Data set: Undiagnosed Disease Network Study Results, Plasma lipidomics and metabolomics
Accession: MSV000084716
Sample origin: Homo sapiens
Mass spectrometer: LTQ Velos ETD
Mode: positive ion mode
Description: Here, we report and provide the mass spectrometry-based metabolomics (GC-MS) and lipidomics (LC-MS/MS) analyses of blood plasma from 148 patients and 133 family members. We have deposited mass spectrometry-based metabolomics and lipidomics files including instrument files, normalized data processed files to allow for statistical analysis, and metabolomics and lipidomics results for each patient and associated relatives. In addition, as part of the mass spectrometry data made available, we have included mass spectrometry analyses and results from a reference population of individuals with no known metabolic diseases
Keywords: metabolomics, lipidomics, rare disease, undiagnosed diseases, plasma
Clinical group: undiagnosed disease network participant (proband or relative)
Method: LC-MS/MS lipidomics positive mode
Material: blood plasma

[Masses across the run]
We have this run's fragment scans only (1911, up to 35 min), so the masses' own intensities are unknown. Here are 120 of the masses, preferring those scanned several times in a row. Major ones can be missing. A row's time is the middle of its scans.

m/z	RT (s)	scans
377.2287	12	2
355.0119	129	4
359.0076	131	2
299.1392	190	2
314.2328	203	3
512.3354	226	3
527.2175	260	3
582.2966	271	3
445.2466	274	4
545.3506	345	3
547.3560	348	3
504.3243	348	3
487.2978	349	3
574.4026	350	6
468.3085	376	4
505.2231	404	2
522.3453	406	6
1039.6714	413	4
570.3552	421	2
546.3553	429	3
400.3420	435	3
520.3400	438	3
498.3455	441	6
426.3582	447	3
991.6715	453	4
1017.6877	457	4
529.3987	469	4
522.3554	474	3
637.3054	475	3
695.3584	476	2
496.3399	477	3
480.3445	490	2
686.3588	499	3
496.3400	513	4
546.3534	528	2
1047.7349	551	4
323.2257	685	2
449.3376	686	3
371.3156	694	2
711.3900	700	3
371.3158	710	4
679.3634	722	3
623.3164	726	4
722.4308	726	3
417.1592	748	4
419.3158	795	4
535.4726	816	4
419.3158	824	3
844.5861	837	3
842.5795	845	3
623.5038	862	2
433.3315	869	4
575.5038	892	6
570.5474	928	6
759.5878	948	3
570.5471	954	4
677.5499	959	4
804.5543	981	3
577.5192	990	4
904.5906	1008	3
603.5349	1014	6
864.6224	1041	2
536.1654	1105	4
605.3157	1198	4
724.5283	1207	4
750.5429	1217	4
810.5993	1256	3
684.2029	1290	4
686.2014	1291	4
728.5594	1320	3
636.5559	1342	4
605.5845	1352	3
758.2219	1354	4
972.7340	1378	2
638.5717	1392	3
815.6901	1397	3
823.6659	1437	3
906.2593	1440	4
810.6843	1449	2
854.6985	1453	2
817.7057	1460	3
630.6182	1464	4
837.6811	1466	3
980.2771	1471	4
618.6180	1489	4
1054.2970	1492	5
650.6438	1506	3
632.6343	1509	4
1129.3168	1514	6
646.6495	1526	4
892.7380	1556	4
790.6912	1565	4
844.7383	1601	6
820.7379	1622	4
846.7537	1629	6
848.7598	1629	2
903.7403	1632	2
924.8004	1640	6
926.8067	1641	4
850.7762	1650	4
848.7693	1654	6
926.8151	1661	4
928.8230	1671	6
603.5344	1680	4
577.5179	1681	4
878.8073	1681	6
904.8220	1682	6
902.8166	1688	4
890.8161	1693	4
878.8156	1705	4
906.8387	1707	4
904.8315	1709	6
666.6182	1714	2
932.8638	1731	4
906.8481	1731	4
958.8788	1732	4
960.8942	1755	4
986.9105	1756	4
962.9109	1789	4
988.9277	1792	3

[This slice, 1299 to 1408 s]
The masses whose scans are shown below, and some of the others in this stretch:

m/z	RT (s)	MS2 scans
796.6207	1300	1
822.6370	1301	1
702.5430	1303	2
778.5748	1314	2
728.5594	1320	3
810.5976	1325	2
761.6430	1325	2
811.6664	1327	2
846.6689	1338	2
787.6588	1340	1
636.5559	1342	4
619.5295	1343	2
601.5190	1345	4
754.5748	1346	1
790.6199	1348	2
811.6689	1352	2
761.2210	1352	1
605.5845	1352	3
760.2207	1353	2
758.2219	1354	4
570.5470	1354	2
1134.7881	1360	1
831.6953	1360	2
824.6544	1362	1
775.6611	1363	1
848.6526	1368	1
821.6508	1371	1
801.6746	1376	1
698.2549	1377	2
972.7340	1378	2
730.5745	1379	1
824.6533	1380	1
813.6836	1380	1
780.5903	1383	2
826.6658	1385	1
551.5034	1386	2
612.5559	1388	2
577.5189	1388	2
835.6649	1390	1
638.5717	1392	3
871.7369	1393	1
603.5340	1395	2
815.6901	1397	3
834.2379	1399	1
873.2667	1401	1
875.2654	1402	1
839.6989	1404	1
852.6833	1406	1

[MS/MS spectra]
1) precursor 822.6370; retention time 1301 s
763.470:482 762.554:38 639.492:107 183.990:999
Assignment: Ion formula probably C48H89NO7P+. A better scan would help confirm this. Some main peaks are unassigned, so the spectrum may be mixed.

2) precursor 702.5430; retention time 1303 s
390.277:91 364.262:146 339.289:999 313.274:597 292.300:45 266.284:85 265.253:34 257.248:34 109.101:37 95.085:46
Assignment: Composition C39H77NO7P+; not identified further. Likely class: Glycerophospholipids.
Assigned peaks:
  390.277: C20H41NO4P+
  364.262: C18H39NO4P+
  339.289: C21H39O3+
  313.274: C19H37O3+
  292.300: C20H38N+
  266.284: C18H36N+
  95.085: C7H11+

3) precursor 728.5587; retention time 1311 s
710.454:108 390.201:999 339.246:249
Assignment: Composition C41H79NO7P+; not identified further. A better scan would help confirm this.

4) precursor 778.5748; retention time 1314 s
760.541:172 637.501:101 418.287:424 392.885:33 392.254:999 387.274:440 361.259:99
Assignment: Ion formula probably C45H81NO7P+.

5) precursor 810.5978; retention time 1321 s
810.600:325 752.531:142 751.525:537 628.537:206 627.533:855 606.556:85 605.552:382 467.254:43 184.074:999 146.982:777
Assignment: Composition C44H86NNaO8P+; not identified further. A better scan would help confirm this.
Assigned peaks:
  810.600: precursor
  751.525: C41H77NaO8P+
  605.552: C39H73O4+
  467.254: C23H41NaO6P+
  146.982: C2H5NaO4P+

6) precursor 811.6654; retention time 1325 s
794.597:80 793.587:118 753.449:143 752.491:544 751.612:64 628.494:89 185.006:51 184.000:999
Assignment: A weak lead: SM 42:3;O2, C47H91N2O6P, [M+H]+. A better scan would help confirm this.
Assigned peaks:
  751.612: C44H84N2O5P+
  184.000: C3H7NO6P+

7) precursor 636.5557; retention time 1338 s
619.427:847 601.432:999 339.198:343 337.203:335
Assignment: Composition C39H74NO5+; not identified further. A better scan would help confirm this. Some main peaks are unassigned, so the spectrum may be mixed.

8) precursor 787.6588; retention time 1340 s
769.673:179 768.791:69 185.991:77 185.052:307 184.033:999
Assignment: Ion formula probably C45H90N2O6P+. The selected precursor is its M+2 isotope peak.

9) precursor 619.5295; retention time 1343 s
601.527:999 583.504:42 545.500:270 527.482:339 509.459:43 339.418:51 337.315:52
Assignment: Composition C39H71O5+; not identified further. A better scan would help confirm this.

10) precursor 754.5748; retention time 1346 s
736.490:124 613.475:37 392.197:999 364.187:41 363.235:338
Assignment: Ion formula probably C43H81NO7P+. Likely class: Glycerophospholipids. A better scan would help confirm this.
Assigned peaks:
  392.197: C21H31NO4P+

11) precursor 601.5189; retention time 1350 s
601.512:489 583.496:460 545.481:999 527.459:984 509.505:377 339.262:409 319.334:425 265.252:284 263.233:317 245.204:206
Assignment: Ion formula probably C39H69O4+.

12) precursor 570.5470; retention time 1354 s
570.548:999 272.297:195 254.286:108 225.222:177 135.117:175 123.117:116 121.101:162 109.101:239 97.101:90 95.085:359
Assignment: Ion formula probably C35H72NO4+. A better scan would help confirm this.
Assigned peaks:
  570.548: precursor
  225.222: C15H29O+
  135.117: C10H15+
  123.117: C9H15+
  121.101: C9H13+
  109.101: C8H13+
  97.101: C7H13+
  95.085: C7H11+

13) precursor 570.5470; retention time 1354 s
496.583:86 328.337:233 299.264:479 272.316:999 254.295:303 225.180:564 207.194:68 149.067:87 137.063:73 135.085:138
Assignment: Ion formula probably C35H72NO4+. A better scan would help confirm this. Some main peaks are unassigned, so the spectrum may be mixed.

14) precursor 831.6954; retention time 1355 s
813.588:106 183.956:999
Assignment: Ion formula probably C47H96N2O7P+. A better scan would help confirm this.

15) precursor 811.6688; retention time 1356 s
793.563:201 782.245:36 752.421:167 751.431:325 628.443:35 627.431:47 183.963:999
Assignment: Ion formula probably C47H92N2O6P+. A better scan would help confirm this. Some main peaks are unassigned, so the spectrum may be mixed.

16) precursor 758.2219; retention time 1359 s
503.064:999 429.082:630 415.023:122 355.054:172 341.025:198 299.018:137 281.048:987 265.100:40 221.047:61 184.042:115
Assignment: Reads as siloxane background ion. A better scan would help confirm this.

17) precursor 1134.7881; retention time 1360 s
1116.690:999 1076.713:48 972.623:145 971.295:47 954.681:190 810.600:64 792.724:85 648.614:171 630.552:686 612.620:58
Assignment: Ion formula probably C60H112NO18+. A better scan would help confirm this.

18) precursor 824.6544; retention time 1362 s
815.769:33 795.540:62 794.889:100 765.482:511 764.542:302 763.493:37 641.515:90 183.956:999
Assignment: Composition C48H91NO7P+; not identified further. Likely class: Glycerophospholipids. A better scan would help confirm this.

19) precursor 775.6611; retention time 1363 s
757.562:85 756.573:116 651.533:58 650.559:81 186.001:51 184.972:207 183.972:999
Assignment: Ion formula probably C44H90N2O6P+. The selected precursor is its M+2 isotope peak.

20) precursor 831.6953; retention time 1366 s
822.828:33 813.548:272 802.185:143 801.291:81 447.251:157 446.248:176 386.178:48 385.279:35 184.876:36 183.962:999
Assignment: Ion formula probably C47H96N2O7P+. A better scan would help confirm this.

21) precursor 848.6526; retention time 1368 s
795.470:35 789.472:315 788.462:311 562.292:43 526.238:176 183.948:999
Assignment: Ion formula probably C50H91NO7P+. A better scan would help confirm this. Some main peaks are unassigned, so the spectrum may be mixed.

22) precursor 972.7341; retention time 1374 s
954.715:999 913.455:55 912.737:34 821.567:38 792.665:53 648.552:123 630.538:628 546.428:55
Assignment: Ion formula probably C54H102NO13+.

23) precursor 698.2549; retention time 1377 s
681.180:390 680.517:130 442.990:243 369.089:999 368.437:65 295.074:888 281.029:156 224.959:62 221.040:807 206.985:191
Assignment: Reads as siloxane background ion. A better scan would help confirm this.

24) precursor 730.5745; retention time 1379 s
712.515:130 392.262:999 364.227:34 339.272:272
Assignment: Composition C41H81NO7P+; not identified further. Likely class: Glycerophospholipids. A better scan would help confirm this.

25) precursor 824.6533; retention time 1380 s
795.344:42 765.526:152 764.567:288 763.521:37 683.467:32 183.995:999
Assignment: C48H91NO7P+; most likely C48H90NO7P as [M+H]+. No structure assigned. Likely class: Glycerophospholipids. A better scan would help confirm this.

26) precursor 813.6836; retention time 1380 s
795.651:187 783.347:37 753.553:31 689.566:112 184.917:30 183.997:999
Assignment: Ion formula probably C47H94N2O6P+. A better scan would help confirm this. Some main peaks are unassigned, so the spectrum may be mixed.

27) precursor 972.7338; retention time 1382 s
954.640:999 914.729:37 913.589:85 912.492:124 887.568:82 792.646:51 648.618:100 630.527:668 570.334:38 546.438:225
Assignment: Ion formula probably C54H102NO13+. A better scan would help confirm this.

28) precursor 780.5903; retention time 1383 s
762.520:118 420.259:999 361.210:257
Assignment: Composition C45H83NO7P+; not identified further. Likely class: Glycerophospholipids. A better scan would help confirm this.

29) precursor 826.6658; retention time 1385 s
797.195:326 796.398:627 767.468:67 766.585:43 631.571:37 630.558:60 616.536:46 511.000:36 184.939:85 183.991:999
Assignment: Ion formula probably C48H93NO7P+. A better scan would help confirm this.
Assigned peaks:
  630.558: C37H77NO4P+
  183.991: C7H5O4P+•

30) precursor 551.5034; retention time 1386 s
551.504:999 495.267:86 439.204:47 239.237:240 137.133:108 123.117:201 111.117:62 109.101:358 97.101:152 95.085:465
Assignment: Composition C35H67O4+; not identified further. Likely class: Glycerolipids.
Assigned peaks:
  551.504: precursor
  239.237: C16H31O+
  137.133: C10H17+
  123.117: C9H15+
  111.117: C8H15+
  109.101: C8H13+
  97.101: C7H13+
  95.085: C7H11+

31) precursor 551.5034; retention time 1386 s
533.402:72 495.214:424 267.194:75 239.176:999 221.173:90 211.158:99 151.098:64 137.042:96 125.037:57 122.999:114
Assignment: Composition C35H67O4+; not identified further. A better scan would help confirm this. Some main peaks are unassigned, so the spectrum may be mixed.

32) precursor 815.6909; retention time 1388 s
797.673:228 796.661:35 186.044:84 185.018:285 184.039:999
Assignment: A weak lead: SM 42:2;O2, C47H93N2O6P, [M+H]+. The selected precursor is its M+2 isotope peak.

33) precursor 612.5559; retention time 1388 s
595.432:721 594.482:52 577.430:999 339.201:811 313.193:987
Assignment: Ion formula probably C37H74NO5+. A better scan would help confirm this. Some main peaks are unassigned, so the spectrum may be mixed.

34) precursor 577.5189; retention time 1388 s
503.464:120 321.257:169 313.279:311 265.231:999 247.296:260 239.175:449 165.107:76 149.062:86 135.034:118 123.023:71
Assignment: Ion formula probably C37H69O4+. Some main peaks are unassigned, so the spectrum may be mixed.

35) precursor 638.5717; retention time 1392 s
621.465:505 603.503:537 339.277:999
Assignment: Ion formula probably C39H76NO5+. Some main peaks are unassigned, so the spectrum may be mixed.

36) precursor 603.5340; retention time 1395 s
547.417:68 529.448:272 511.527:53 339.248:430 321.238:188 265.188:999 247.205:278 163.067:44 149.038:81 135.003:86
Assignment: Composition C39H71O4+; not identified further. A better scan would help confirm this. Some main peaks are unassigned, so the spectrum may be mixed.

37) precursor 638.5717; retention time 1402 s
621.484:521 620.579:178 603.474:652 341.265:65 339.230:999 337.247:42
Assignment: Ion formula probably C39H76NO5+. Some main peaks are unassigned, so the spectrum may be mixed.

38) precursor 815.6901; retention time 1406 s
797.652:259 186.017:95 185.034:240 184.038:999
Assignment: Ion formula probably C47H94N2O6P+. The selected precursor is its M+2 isotope peak.

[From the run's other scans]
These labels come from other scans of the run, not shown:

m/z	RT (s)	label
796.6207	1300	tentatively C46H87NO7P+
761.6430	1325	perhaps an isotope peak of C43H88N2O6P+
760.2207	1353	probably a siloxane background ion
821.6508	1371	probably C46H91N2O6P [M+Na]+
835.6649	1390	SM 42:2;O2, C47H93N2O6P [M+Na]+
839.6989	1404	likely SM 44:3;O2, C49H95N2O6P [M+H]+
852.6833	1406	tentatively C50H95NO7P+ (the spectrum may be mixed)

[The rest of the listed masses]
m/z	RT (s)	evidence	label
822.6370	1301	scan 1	tentatively C48H89NO7P+ (the spectrum may be mixed)
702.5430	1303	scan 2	C39H77NO7P+
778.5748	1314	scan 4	tentatively C45H81NO7P+
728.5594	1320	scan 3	probably C41H79NO7P+
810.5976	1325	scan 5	probably C44H86NNaO8P+
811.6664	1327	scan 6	tentatively SM 42:3;O2, C47H91N2O6P [M+H]+
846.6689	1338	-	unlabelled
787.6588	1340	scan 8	perhaps an isotope peak of C45H90N2O6P+
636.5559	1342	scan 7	probably C39H74NO5+ (the spectrum may be mixed)
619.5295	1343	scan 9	probably C39H71O5+
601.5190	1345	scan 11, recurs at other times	tentatively C39H69O4+ (perhaps background, or a peak's tail)
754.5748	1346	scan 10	tentatively C43H81NO7P+
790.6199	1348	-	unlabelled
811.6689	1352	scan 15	tentatively C47H92N2O6P+ (the spectrum may be mixed)
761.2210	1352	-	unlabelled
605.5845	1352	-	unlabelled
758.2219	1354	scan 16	probably a siloxane background ion
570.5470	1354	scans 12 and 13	tentatively C35H72NO4+
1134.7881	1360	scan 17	tentatively C60H112NO18+
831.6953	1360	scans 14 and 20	tentatively C47H96N2O7P+
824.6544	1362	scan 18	probably C48H91NO7P+
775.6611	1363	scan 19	perhaps an isotope peak of C44H90N2O6P+
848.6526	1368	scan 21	tentatively C50H91NO7P+ (the spectrum may be mixed)
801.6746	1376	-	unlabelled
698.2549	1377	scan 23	probably a siloxane background ion
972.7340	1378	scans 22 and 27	tentatively C54H102NO13+
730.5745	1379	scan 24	probably C41H81NO7P+
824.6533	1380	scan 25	probably C48H90NO7P [M+H]+
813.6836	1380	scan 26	tentatively C47H94N2O6P+ (the spectrum may be mixed)
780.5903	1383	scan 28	probably C45H83NO7P+
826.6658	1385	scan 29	tentatively C48H93NO7P+
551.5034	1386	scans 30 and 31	C35H67O4+
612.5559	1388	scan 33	tentatively C37H74NO5+ (the spectrum may be mixed)
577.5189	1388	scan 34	tentatively C37H69O4+ (the spectrum may be mixed)
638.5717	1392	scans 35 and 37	tentatively C39H76NO5+ (the spectrum may be mixed)
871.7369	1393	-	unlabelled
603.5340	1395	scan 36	probably C39H71O4+ (the spectrum may be mixed)
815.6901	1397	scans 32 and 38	perhaps an isotope peak of C47H94N2O6P+
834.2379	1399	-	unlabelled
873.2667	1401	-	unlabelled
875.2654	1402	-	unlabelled